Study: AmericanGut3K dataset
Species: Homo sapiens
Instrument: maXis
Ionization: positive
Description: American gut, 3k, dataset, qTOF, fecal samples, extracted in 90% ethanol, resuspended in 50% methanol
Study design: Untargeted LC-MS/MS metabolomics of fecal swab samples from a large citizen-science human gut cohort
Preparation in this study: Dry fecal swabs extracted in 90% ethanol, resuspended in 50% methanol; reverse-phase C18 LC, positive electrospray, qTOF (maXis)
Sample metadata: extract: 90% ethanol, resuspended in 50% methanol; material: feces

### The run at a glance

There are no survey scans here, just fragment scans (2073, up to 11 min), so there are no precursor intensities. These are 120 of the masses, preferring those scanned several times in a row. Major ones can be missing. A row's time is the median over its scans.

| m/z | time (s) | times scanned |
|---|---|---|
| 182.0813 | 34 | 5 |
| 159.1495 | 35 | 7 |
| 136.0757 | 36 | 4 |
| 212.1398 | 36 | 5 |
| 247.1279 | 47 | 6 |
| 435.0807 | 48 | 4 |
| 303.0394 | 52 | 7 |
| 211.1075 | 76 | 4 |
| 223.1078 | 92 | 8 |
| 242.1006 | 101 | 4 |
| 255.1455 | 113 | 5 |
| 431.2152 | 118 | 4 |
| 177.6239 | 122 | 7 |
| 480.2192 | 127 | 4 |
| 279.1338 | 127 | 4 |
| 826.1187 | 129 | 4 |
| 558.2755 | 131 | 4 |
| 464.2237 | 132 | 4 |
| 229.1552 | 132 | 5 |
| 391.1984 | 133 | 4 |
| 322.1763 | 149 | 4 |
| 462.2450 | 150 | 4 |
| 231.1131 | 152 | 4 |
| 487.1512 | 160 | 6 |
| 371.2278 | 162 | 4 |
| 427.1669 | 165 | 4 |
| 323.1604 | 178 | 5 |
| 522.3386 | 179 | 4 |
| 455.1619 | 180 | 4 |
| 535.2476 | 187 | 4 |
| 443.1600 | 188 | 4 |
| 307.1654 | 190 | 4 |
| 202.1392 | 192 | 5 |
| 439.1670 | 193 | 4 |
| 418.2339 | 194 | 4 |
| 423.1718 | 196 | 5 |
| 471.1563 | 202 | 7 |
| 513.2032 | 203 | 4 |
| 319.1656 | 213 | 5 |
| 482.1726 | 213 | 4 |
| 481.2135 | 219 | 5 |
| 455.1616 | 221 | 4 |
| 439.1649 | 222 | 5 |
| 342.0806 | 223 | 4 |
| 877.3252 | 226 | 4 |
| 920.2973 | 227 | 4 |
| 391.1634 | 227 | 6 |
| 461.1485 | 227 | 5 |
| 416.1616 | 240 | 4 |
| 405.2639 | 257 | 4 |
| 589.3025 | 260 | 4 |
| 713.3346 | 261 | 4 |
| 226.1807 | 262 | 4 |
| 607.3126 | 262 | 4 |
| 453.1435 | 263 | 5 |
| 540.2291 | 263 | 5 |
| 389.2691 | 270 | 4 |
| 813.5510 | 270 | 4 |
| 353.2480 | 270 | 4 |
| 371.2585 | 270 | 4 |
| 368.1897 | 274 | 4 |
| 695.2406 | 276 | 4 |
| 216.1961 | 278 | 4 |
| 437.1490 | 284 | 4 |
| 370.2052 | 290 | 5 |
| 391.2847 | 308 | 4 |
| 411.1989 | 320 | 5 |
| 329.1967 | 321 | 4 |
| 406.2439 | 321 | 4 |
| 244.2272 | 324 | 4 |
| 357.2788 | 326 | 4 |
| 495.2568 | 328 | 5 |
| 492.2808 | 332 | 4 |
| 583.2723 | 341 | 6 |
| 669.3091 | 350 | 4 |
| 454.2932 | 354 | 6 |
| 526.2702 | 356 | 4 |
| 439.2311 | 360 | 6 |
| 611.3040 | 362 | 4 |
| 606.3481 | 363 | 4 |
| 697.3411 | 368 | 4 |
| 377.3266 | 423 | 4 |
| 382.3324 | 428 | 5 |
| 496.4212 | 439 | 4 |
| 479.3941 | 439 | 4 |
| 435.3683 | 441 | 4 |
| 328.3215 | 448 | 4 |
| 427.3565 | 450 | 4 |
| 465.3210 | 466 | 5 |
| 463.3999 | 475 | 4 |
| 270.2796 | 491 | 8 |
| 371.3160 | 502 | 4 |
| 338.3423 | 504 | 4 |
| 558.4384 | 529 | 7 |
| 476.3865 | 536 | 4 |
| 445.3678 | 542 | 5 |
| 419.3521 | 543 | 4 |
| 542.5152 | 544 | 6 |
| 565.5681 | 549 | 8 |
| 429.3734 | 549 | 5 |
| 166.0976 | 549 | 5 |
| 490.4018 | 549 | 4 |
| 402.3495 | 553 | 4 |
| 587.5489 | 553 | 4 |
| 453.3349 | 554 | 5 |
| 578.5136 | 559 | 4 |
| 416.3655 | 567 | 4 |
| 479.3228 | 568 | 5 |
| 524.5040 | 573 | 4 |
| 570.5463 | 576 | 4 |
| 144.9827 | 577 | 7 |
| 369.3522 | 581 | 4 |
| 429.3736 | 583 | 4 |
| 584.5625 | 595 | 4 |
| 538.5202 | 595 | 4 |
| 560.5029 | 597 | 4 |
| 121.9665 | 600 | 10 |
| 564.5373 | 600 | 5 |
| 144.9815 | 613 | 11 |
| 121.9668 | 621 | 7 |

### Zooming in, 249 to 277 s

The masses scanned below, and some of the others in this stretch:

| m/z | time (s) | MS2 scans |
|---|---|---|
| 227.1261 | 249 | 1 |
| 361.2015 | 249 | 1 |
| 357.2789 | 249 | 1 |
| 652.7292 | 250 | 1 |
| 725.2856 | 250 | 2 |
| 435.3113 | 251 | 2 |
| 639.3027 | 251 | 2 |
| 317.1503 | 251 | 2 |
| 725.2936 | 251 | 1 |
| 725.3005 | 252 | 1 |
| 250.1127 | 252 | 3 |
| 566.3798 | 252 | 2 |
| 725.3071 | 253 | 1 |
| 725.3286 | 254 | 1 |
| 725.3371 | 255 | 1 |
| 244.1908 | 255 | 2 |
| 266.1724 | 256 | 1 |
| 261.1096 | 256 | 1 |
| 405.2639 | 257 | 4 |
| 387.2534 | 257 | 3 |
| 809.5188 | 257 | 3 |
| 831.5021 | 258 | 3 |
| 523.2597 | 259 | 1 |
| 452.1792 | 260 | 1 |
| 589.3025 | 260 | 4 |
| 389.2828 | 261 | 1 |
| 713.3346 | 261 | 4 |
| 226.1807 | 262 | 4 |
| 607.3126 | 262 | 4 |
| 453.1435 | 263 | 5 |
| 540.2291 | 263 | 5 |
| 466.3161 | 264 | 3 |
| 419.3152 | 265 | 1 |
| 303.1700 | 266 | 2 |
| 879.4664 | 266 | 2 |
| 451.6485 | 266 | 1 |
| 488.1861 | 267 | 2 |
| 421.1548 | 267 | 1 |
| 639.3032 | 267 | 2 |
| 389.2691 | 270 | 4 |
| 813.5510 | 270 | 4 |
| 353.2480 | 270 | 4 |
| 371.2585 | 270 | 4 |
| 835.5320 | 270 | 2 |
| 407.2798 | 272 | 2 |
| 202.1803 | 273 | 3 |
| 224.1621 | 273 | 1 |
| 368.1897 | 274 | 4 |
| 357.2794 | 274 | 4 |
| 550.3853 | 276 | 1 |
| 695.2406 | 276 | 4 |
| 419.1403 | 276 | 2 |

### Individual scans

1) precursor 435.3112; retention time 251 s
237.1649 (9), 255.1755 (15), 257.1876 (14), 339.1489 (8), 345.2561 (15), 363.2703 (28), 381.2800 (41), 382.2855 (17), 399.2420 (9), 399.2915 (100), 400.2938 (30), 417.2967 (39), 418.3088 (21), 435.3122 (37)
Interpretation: Ion formula C26H43O5+; adduct and structure open. Confidence 0.97.
Peak assignments: 237.1649 C18H21+ | 363.2703 C26H35O+ | 381.2800 C26H37O2+ (3 H2O lost) | 399.2915 C26H39O3+ (2 H2O lost) | 418.3088 C26H42O4+• | 435.3122 C26H43O5+ (precursor)

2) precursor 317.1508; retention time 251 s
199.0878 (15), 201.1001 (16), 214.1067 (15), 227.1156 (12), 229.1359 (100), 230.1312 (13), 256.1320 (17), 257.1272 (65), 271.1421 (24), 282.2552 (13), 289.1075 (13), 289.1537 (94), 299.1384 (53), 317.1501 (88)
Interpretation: Likely formula C17H20N2O4 ([M+H]+, ion C17H21N2O4+). This scan alone may not settle the call. Confidence 0.84.
Peak assignments: 199.0878 C12H11N2O+ | 214.1067 C10H16NO4+ | 227.1156 C11H17NO4+• | 230.1312 C15H18O2+• | 289.1537 C16H21N2O3+ (CO lost) | 299.1384 C17H19N2O3+ (H2O lost) | 317.1501 C17H21N2O4+ (precursor)

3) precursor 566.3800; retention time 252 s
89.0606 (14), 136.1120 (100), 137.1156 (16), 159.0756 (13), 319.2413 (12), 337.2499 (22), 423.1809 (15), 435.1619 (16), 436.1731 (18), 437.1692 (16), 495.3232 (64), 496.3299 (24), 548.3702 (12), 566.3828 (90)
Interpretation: Tentative composition C30H52N3O7+. Confidence 0.59.
Peak assignments: 136.1120 C9H14N+ | 337.2499 C19H33N2O3+ | 495.3232 C30H43N2O4+ | 548.3702 C30H50N3O6+ (H2O lost) | 566.3828 C30H52N3O7+ (precursor)

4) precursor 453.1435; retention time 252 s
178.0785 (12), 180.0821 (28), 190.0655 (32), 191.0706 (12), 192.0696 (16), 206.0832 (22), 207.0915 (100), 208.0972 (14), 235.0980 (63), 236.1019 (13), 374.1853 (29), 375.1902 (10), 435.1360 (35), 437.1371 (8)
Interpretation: Likely formula C22H21ClN6O3 ([M+H]+, ion C22H22ClN6O3+). Confidence 0.89.
Peak assignments: 178.0785 C14H10+• | 190.0655 C14H8N+ | 192.0696 C12H13Cl+• | 206.0832 C14H10N2+• | 207.0915 C14H11N2+ | 235.0980 C14H11N4+ | 374.1853 C21H22N6O+•
Candidates for C22H21ClN6O3 [M+H]+, with the chance of each: CC(O)CCc1nc(Cl)c(C(=O)O)n1Cc1ccc(-c2ccccc2-c2nn[nH]n2)cc1 (in silico) 9% | CCCC(O)c1nc(Cl)c(C(=O)O)n1Cc1ccc(-c2ccccc2-c2nn[nH]n2)cc1 (in silico) 3% | none of these 88%

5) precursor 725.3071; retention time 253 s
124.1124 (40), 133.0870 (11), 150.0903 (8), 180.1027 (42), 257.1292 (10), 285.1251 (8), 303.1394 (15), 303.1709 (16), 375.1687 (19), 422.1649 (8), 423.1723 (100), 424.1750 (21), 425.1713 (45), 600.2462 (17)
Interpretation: Small ions: 124.1124 C8H14N+. Candidate ion formulas, none certain: C41H45N2O10+, score 0.09. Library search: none.

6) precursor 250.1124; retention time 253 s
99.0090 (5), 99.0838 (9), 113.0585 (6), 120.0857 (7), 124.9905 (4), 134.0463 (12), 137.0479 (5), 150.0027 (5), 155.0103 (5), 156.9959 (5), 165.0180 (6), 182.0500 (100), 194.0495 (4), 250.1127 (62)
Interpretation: Likely formula C11H15N5S ([M+H]+, ion C11H16N5S+). This scan alone may not settle the call. Confidence 0.71.
Peak assignments: 134.0463 C5H4N5+ | 182.0500 C6H8N5S+ (C5H8 lost) | 194.0495 C7H8N5S+ (C4H8 lost) | 250.1127 C11H16N5S+ (precursor)
Candidates for C11H15N5S [M+H]+, with the chance of each: N-(3-methylbut-2-enyl)-2-methylsulfanyl-7H-purin-6-amine, CSc1nc(NCC=C(C)C)c2[nH]cnc2n1 17% | none of these 83%

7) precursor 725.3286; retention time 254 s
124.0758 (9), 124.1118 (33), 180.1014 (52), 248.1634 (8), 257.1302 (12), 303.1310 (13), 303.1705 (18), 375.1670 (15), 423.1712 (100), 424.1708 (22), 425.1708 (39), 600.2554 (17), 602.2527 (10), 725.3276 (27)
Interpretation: Small ions: 124.1118 C8H14N+, 124.0758 C7H10NO+. Formula: undetermined. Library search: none.

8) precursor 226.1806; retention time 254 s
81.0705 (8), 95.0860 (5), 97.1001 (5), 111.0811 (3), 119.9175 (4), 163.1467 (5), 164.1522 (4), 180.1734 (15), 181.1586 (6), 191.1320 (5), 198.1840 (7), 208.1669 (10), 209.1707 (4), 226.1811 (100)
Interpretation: Ion formula C13H24NO2+; adduct and structure open.

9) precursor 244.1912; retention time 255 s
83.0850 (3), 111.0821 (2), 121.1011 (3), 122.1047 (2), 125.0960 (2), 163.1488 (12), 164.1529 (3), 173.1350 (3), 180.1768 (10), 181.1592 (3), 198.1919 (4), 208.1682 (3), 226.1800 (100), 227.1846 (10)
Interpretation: Likely formula C13H25NO3 ([M+H]+, ion C13H26NO3+). This scan alone may not settle the call. Confidence 0.92.
Peak assignments: 163.1488 C12H19+ | 226.1800 C13H24NO2+ (H2O lost)
Candidates for C13H25NO3 [M+H]+, with the chance of each: N-Undecanoylglycine, CCCCCCCCCCC(=O)NCC(=O)O 34% | none of these 66%

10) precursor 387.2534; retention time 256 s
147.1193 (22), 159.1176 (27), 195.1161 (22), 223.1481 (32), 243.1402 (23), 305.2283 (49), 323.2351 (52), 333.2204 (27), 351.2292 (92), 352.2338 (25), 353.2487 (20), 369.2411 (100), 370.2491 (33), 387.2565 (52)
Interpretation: Small ions: 159.1176 C12H15+. Formula: undetermined. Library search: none.

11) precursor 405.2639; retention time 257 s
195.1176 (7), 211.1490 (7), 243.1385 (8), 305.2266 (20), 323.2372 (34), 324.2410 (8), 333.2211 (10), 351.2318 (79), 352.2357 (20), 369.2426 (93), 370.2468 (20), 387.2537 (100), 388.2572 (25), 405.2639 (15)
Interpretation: C24H36O5, seen as [M+H]+. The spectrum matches 3a-7,12-diketo-cholanic-acid, CC(CCC(=O)O)C1CCC2C3C(=O)CC4CC(O)CCC4(C)C3CC(=O)C12C (MSI level 2). Class: Steroids and steroid derivatives.
Peak assignments: 195.1176 C15H15+ | 211.1490 C16H19+ | 243.1385 C16H19O2+ | 305.2266 C23H29+ | 323.2372 C23H31O+ | 333.2211 C24H29O+ | 351.2318 C24H31O2+ (3 H2O lost) | 369.2426 C24H33O3+ (2 H2O lost) | 387.2537 C24H35O4+ (H2O lost) | 405.2639 C24H37O5+ (precursor)

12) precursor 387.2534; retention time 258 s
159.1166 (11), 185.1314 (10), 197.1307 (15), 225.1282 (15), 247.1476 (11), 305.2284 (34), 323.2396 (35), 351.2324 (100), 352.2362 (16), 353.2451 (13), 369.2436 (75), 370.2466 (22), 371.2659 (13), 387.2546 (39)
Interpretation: Elutes with scan 11, and the two masses fit one molecule, C24H36O5, as [M+H]+ there and [M+H-H2O]+ here. That would make the ion C24H35O4+.
Peak assignments: 159.1166 C12H15+ | 225.1282 C16H17O+ | 351.2324 C24H31O2+ (2 H2O lost) | 369.2436 C24H33O3+ (H2O lost) | 387.2546 C24H35O4+ (precursor)
Candidates, with the chance of each: 3a-7,12-diketo-cholanic-acid, CC(CCC(=O)O)C1CCC2C3C(=O)CC4CC(O)CCC4(C)C3CC(=O)C12C as [M+H-H2O]+ 6% | 3,12-Dioxo-5beta-chol-8(14)-en-24-oic Acid, CC(CCC(=O)O)C1CCC2=C3CCC4CC(=O)CCC4(C)C3CC(=O)C21C as [M+H]+ 5% | none of these 89%

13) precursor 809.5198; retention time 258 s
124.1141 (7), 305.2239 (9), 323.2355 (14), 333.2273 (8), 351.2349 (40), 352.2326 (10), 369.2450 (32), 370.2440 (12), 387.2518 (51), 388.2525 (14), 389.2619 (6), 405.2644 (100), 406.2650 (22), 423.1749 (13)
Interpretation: Elutes with scan 11, and the two masses fit one molecule, C24H36O5, as [M+H]+ there and [2M+H]+ here. So this ion is probably C48H73O10+.
Peak assignments: 333.2273 C17H33O6+ | 387.2518 C24H35O4+ | 405.2644 C24H37O5+ | 423.1749 C32H23O+

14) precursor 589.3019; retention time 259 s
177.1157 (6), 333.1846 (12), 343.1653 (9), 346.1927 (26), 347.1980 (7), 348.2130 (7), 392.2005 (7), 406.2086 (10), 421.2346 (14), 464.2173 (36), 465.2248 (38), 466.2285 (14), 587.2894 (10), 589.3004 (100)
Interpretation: Tentative composition C33H41N4O6+. Confidence 0.68. Likely class: Tetrapyrroles and derivatives.
Peak assignments: 177.1157 C11H15NO+• | 333.1846 C23H25O2+ | 343.1653 C19H23N2O4+ | 346.1927 C22H24N3O+ | 348.2130 C15H30N3O6+ | 392.2005 C28H26NO+ | 406.2086 C21H30N2O6+• | 421.2346 C22H33N2O6+ | 464.2173 C26H30N3O5+ | 465.2248 C26H31N3O5+• | 589.3004 C33H41N4O6+ (precursor)
Candidates for C33H40N4O6 [M+H]+, with the chance of each: C=CC1=C(C)C(CC2=NC(=Cc3[nH]c(CC4NC(=O)C(C)=C4CC)c(C)c3CCC(=O)O)C(CCC(=O)O)=C2C)NC1=O 38% | CCC1=C(C)C(=O)N=C1C=c1[nH]c(=Cc2[nH]c(CC3NC(=O)C(CC)=C3C)c(C)c2CCC(=O)O)c(CCC(=O)O)c1C 4% | CCC1=C(C)C(C=c2[nH]c(=Cc3[nH]c(CC4NC(=O)C(C)=C4CC)c(C)c3CCC(=O)O)c(CCC(=O)O)c2C)=NC1=O 3% | none of these 55%

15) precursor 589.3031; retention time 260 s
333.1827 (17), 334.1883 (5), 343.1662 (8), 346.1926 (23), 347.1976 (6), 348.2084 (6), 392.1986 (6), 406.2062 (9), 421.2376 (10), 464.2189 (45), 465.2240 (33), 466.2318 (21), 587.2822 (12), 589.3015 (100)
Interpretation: Likely formula C33H40N4O6 ([M+H]+, ion C33H41N4O6+). Confidence 0.73. Likely class: Tetrapyrroles and derivatives.
Peak assignments: 333.1827 C18H25N2O4+ | 343.1662 C19H23N2O4+ | 346.1926 C22H24N3O+ | 348.2084 C22H26N3O+ | 406.2062 C28H26N2O+• | 464.2189 C26H30N3O5+ | 589.3015 C33H41N4O6+ (precursor)
Candidates for C33H40N4O6 [M+H]+, with the chance of each: C=CC1=C(C)C(CC2=NC(=Cc3[nH]c(CC4NC(=O)C(C)=C4CC)c(C)c3CCC(=O)O)C(CCC(=O)O)=C2C)NC1=O 38% | CCC1=C(C)C(C=c2[nH]c(=Cc3[nH]c(CC4NC(=O)C(C)=C4CC)c(C)c3CCC(=O)O)c(CCC(=O)O)c2C)=NC1=O 5% | CCC1=C(C)C(=O)N=C1C=c1[nH]c(=Cc2[nH]c(CC3NC(=O)C(CC)=C3C)c(C)c2CCC(=O)O)c(CCC(=O)O)c1C 3% | none of these 54%

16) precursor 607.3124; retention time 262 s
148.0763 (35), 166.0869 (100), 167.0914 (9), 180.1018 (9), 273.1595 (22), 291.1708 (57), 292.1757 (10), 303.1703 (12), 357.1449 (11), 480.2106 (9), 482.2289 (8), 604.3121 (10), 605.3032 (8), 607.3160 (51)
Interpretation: Likely formula C33H42N4O7 ([M+H]+, ion C33H43N4O7+). Confidence 0.70. Likely class: Tetrapyrroles and derivatives.
Peak assignments: 148.0763 C9H10NO+ | 166.0869 C9H12NO2+ | 180.1018 C10H14NO2+ | 273.1595 C16H21N2O2+ | 291.1708 C16H23N2O3+ | 303.1703 C17H23N2O3+ | 357.1449 C19H21N2O5+ | 482.2289 C26H32N3O6+ | 607.3160 C33H43N4O7+ (precursor)

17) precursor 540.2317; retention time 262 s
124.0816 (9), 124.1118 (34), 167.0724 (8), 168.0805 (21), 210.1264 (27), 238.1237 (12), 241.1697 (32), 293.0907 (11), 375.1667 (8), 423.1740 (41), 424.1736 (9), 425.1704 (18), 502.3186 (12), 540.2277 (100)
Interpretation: Small ions: 124.1118 C8H14N+. Formula: undetermined. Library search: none.

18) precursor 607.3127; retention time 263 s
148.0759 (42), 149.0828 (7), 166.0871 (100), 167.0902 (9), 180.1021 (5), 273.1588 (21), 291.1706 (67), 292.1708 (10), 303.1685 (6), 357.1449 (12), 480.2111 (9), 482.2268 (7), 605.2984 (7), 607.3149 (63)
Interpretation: Likely formula C33H42N4O7 ([M+H]+, ion C33H43N4O7+). Confidence 0.75. Likely class: Tetrapyrroles and derivatives.
Peak assignments: 148.0759 C9H10NO+ | 149.0828 C7H9N4+ | 166.0871 C9H12NO2+ | 180.1021 C10H14NO2+ | 273.1588 C16H21N2O2+ | 291.1706 C16H23N2O3+ | 292.1708 C20H22NO+ | 357.1449 C19H21N2O5+ | 480.2111 C26H30N3O6+ | 482.2268 C26H32N3O6+ | 607.3149 C33H43N4O7+ (precursor)

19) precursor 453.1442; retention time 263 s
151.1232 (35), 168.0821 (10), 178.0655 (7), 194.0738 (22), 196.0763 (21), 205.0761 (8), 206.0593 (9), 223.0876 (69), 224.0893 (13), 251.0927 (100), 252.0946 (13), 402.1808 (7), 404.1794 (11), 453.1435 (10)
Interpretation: Likely formula C22H21ClN6O3 ([M+H]+, ion C22H22ClN6O3+). Confidence 0.91. Likely class: Benzene and substituted derivatives.
Peak assignments: 151.1232 C9H15N2+ | 178.0655 C13H8N+ | 194.0738 C11H13ClN+ | 196.0763 C13H10NO+ | 205.0761 C14H9N2+ | 251.0927 C14H11N4O+ | 453.1435 C22H22ClN6O3+ (precursor)
Candidates for C22H21ClN6O3 [M+H]+, with the chance of each: CCCCc1nc(Cl)c(C(=O)O)n1Cc1ccc(-c2ccccc2-c2nn[nH]n2)c(O)c1 (in silico) 9% | CCCCc1nc(Cl)c(C(=O)O)n1Cc1ccc(-c2ccc(O)cc2-c2nn[nH]n2)cc1 8% | CCCCc1nc(Cl)c(C(=O)O)n1Cc1ccc(-c2cc(O)ccc2-c2nn[nH]n2)cc1 (in silico) 4% | none of these 79%

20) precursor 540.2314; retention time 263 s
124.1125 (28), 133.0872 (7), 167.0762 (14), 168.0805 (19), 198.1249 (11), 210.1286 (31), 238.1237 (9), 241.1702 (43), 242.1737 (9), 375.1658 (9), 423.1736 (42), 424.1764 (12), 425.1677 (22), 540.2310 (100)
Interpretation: Small ions: 124.1125 C8H14N+. Formula: undetermined. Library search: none.

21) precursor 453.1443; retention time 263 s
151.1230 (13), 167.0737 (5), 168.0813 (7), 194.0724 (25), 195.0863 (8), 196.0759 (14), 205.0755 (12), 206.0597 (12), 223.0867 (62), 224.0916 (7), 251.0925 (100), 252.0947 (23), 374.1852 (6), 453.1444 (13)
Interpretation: Likely formula C22H21ClN6O3 ([M+H]+, ion C22H22ClN6O3+). Confidence 0.92. Likely class: Benzene and substituted derivatives.
Peak assignments: 151.1230 C9H15N2+ | 168.0813 C12H10N+ | 196.0759 C13H10NO+ | 205.0755 C14H9N2+ | 206.0597 C14H8NO+ | 223.0867 C14H11N2O+ | 251.0925 C14H11N4O+ | 453.1444 C22H22ClN6O3+ (precursor)
Candidates for C22H21ClN6O3 [M+H]+, with the chance of each: CCCCc1nc(Cl)c(C(=O)O)n1Cc1ccc(-c2ccccc2-c2nn[nH]n2)c(O)c1 (in silico) 9% | CCCCc1nc(Cl)c(C(=O)O)n1Cc1ccc(-c2ccc(O)cc2-c2nn[nH]n2)cc1 8% | CCCCc1nc(Cl)c(C(=O)O)n1Cc1ccc(-c2cc(O)ccc2-c2nn[nH]n2)cc1 (in silico) 4% | none of these 79%

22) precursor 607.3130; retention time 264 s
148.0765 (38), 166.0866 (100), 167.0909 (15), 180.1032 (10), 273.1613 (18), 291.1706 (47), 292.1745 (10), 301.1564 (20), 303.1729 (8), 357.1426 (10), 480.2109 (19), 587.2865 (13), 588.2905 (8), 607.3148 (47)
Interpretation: Likely formula C33H42N4O7 ([M+H]+, ion C33H43N4O7+). Confidence 0.75. Likely class: Tetrapyrroles and derivatives.
Peak assignments: 148.0765 C9H10NO+ | 166.0866 C9H12NO2+ | 273.1613 C16H21N2O2+ | 291.1706 C16H23N2O3+ | 301.1564 C17H21N2O3+ | 357.1426 C14H21N4O7+ | 607.3148 C33H43N4O7+ (precursor)

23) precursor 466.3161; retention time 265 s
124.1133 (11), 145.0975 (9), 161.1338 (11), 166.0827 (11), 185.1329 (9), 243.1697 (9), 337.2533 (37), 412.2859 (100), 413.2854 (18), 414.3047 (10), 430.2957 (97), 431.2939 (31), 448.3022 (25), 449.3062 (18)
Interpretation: Likely formula C26H43NO6 ([M+H]+, ion C26H44NO6+). This scan alone may not settle the call. Confidence 0.76.
Peak assignments: 185.1329 C14H17+ | 337.2533 C24H33O+ | 412.2859 C26H38NO3+ (3 H2O lost) | 430.2957 C26H40NO4+ (2 H2O lost)
Candidates for C26H43NO6 [M+H]+, with the chance of each: glycohyocholic acid, CC(CCC(=O)NCC(=O)O)C1CCC2C3C(O)C(O)C4CC(O)CCC4(C)C3CCC12C 4% | CC(CCC(=O)NCC(=O)O)C1CCC2C3(O)CCC4CC(O)CCC4(C)C3CC(O)C12C 4% | CC(CCC(=O)NCC(=O)O)C1CCC2C3CC(O)C4C(O)CCCC4(C)C3CC(O)C12C 3% | none of these 89%

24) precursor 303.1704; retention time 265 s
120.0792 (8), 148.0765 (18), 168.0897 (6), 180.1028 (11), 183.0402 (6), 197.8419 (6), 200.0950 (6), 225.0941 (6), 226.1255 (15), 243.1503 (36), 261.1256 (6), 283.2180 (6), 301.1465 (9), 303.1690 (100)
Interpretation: Likely formula C17H22N2O3 ([M+H]+, ion C17H23N2O3+).

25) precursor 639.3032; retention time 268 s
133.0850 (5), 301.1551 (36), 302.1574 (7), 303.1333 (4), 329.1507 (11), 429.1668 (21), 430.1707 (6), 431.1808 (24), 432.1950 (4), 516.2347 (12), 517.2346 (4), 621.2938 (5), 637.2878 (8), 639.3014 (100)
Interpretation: Neutral losses: H2O to 621.2938. Candidate ion formulas, none certain: C33H43N4O9+, score 0.20. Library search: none.

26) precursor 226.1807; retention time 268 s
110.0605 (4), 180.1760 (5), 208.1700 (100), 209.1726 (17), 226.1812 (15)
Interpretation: Likely formula C13H23NO2 ([M+H]+, ion C13H24NO2+). This scan alone may not settle the call. Confidence 0.75.
Peak assignments: 110.0605 C6H8NO+ | 208.1700 C13H22NO+ (H2O lost) | 226.1812 C13H24NO2+ (precursor)

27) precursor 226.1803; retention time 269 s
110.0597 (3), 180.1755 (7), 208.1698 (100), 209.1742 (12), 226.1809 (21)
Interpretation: Likely formula C13H23NO2 ([M+H]+, ion C13H24NO2+). Confidence 0.82.
Peak assignments: 180.1755 C12H22N+ (CH2O2 lost) | 208.1698 C13H22NO+ (H2O lost) | 226.1809 C13H24NO2+ (precursor)

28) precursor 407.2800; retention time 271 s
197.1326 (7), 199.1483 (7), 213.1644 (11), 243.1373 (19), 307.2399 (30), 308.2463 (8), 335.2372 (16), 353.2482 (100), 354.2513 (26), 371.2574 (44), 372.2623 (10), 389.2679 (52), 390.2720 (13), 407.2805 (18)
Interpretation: Likely formula C24H38O5 ([M+H]+, ion C24H39O5+). This scan alone may not settle the call. Confidence 0.79.
Peak assignments: 197.1326 C15H17+ | 199.1483 C15H19+ | 213.1644 C16H21+ | 335.2372 C24H31O+ | 353.2482 C24H33O2+ (3 H2O lost) | 371.2574 C24H35O3+ (2 H2O lost) | 389.2679 C24H37O4+ (H2O lost) | 407.2805 C24H39O5+ (precursor)
Candidates for C24H38O5 [M+H]+, with the chance of each: 3-alpha-7-beta-12-keto, CC(CCC(=O)O)C1CCC2C3C(O)CC4CC(O)CCC4(C)C3CC(=O)C12C 31% | 3alpha,6beta,7beta-Trihydroxy-5beta-chol-22-en-24-oic Acid, CC(C=CC(=O)O)C1CCC2C3C(O)C(O)C4CC(O)CCC4(C)C3CCC12C 4% | CC(CCC(=O)O)C1CCC2C3CC(O)C4CC(O)CCC4(C)C3CC(=O)C12C 4% | CC(CCC(=O)O)C1CCC2C3C(O)CC4CC(O)CCC4(C)C3C(=O)CC12C 4% | none of these 57%

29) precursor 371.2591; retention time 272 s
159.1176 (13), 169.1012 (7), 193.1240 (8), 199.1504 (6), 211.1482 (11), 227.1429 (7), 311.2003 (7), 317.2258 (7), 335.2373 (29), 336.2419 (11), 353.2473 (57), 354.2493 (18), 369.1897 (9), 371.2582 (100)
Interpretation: Comes out with scan 28, and together they fit one molecule, C24H38O5, as [M+H]+ there and [M+H-2H2O]+ here. The ion is then C24H35O3+.
Peak assignments: 159.1176 C12H15+ | 169.1012 C13H13+ | 211.1482 C16H19+ | 227.1429 C16H19O+ | 311.2003 C21H27O2+ (C3H8O lost) | 317.2258 C24H29+ (3 H2O lost) | 335.2373 C24H31O+ (2 H2O lost) | 353.2473 C24H33O2+ (H2O lost) | 371.2582 C24H35O3+ (precursor)
Candidates, with the chance of each: 7-Ketodeoxycholic acid, CC(CCC(=O)O)C1CCC2C3C(=O)CC4CC(O)CCC4(C)C3CC(O)C12C as [M+H-2H2O]+ 16% | 3-Oxo-5beta-chola-7,9(11)-dien-24-oic Acid, CC(CCC(=O)O)C1CCC2C3=CCC4CC(=O)CCC4(C)C3=CCC21C as [M+H]+ 3% | none of these 81%

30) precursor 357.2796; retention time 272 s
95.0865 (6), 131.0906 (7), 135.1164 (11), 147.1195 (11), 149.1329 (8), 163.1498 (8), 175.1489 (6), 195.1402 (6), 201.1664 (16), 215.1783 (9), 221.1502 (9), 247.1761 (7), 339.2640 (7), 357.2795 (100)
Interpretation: Ion formula C24H37O2+; adduct and structure open.

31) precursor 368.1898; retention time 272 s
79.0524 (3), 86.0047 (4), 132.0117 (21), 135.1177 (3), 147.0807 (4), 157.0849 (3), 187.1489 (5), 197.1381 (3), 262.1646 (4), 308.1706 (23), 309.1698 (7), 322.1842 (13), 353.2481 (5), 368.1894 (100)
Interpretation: Tentative composition C19H30NO4S+. This scan alone may not settle the call.

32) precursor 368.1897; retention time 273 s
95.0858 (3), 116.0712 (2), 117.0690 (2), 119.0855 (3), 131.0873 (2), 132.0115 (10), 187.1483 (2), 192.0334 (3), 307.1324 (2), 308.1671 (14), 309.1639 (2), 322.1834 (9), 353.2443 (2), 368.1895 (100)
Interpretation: Tentative composition C19H30NO4S+. Confidence 0.72.
Peak assignments: 95.0858 C7H11+ | 116.0712 C5H10NO2+ | 119.0855 C9H11+ | 132.0115 C4H6NO2S+ | 187.1483 C14H19+ | 192.0334 C6H10NO4S+ | 308.1671 C17H26NO2S+ (C2H4O2 lost) | 322.1834 C18H28NO2S+ (CH2O2 lost) | 368.1895 C19H30NO4S+ (precursor)

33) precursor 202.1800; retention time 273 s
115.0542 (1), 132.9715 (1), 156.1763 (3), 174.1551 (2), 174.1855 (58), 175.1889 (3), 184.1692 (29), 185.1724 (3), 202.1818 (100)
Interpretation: Likely formula C11H23NO2 ([M+H]+, ion C11H24NO2+). This scan alone may not settle the call. Confidence 0.82.
Peak assignments: 174.1855 C10H24NO+ (CO lost) | 184.1692 C11H22NO+ (H2O lost) | 202.1818 C11H24NO2+ (precursor)

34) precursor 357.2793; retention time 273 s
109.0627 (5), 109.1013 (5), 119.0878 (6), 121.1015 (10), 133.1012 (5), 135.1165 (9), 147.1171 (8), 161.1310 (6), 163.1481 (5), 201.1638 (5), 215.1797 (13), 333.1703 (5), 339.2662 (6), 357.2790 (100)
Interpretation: Ion formula C24H37O2+; adduct and structure open.

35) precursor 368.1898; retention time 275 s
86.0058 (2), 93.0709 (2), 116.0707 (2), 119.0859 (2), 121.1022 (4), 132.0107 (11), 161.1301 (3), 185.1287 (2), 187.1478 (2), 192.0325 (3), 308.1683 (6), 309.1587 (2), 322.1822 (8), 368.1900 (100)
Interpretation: Tentative composition C19H30NO4S+. Confidence 0.59.
Peak assignments: 86.0058 C3H4NS+ | 93.0709 C7H9+ | 116.0707 C5H10NO2+ | 119.0859 C9H11+ | 121.1022 C9H13+ | 132.0107 C4H6NO2S+ | 187.1478 C14H19+ | 192.0325 C6H10NO4S+ | 308.1683 C17H26NO2S+ (C2H4O2 lost) | 368.1900 C19H30NO4S+ (precursor)

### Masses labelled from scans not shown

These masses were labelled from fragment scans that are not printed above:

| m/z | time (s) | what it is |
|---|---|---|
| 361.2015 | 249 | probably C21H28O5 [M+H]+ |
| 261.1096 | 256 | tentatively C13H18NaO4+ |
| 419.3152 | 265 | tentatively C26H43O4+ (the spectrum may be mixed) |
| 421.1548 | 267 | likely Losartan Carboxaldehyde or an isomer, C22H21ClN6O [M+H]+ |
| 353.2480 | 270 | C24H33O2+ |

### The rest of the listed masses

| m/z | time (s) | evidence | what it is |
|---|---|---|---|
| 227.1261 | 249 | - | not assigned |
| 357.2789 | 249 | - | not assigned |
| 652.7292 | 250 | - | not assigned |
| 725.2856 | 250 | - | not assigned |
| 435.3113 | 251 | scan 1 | C26H43O5+ |
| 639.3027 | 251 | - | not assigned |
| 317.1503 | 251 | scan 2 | probably C17H20N2O4 [M+H]+ |
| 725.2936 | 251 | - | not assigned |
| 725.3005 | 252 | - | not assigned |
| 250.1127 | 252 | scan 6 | probably C11H15N5S [M+H]+ |
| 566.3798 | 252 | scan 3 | tentatively C30H52N3O7+ |
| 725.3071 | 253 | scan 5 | not assigned |
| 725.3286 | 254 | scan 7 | not assigned |
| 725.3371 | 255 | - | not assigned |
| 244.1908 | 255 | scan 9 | probably C13H25NO3 [M+H]+ |
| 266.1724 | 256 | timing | probably [M+Na]+ of the molecule that gives 244.1908 (C13H25NO3) |
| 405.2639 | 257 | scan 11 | putatively 3a-7,12-diketo-cholanic-acid, C24H36O5 [M+H]+ |
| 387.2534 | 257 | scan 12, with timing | probably [M+H-H2O]+ of the molecule that gives 405.2639 (putatively 3a-7,12-diketo-cholanic-acid) |
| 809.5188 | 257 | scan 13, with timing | probably [2M+H]+ of the molecule that gives 405.2639 (putatively 3a-7,12-diketo-cholanic-acid) |
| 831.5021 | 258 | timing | probably [2M+Na]+ of the molecule that gives 405.2639 (putatively 3a-7,12-diketo-cholanic-acid) |
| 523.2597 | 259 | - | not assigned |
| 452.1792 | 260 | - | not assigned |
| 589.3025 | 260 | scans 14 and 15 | probably C33H40N4O6 [M+H]+ |
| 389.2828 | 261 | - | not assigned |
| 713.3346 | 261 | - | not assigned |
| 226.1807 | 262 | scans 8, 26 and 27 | probably C13H23NO2 [M+H]+ |
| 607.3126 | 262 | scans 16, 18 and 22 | probably C33H42N4O7 [M+H]+ |
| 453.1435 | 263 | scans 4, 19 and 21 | probably C22H21ClN6O3 [M+H]+ |
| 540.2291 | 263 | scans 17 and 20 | not assigned |
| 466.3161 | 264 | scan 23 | probably C26H43NO6 [M+H]+ |
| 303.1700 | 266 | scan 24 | probably C17H22N2O3 [M+H]+ |
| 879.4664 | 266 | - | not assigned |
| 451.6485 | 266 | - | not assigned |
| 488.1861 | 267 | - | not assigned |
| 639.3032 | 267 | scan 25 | not assigned |
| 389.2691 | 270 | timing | probably [M+H-H2O]+ of the molecule that gives 407.2798 (C24H38O5) |
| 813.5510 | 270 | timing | probably [2M+H]+ of the molecule that gives 407.2798 (C24H38O5) |
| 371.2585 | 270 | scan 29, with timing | probably [M+H-2H2O]+ of the molecule that gives 407.2798 (C24H38O5) |
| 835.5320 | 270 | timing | probably [2M+Na]+ of the molecule that gives 407.2798 (C24H38O5) |
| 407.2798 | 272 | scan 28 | probably C24H38O5 [M+H]+ |
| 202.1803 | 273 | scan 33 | probably C11H23NO2 [M+H]+ |
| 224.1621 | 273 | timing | probably [M+Na]+ of the molecule that gives 202.1803 (C11H23NO2) |
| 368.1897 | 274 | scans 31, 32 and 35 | tentatively C19H30NO4S+ |
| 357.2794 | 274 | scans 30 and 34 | probably C24H37O2+ |
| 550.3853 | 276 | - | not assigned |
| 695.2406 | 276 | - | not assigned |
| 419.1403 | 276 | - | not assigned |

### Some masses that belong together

- At 255 s, 2 masses probably come from one molecule, C13H25NO3: 244.1908 [M+H]+ and 266.1724 [M+Na]+.
- At 257 s, 4 masses probably come from one molecule, putatively 3a-7,12-diketo-cholanic-acid (C24H36O5): 405.2639 [M+H]+, 387.2534 [M+H-H2O]+, 809.5188 [2M+H]+ and 831.5021 [2M+Na]+.
- At 272 s, 5 masses probably come from one molecule, C24H38O5: 407.2798 [M+H]+, 389.2691 [M+H-H2O]+, 371.2585 [M+H-2H2O]+, 813.5510 [2M+H]+ and 835.5320 [2M+Na]+.
- At 273 s, 2 masses probably come from one molecule, C11H23NO2: 202.1803 [M+H]+ and 224.1621 [M+Na]+.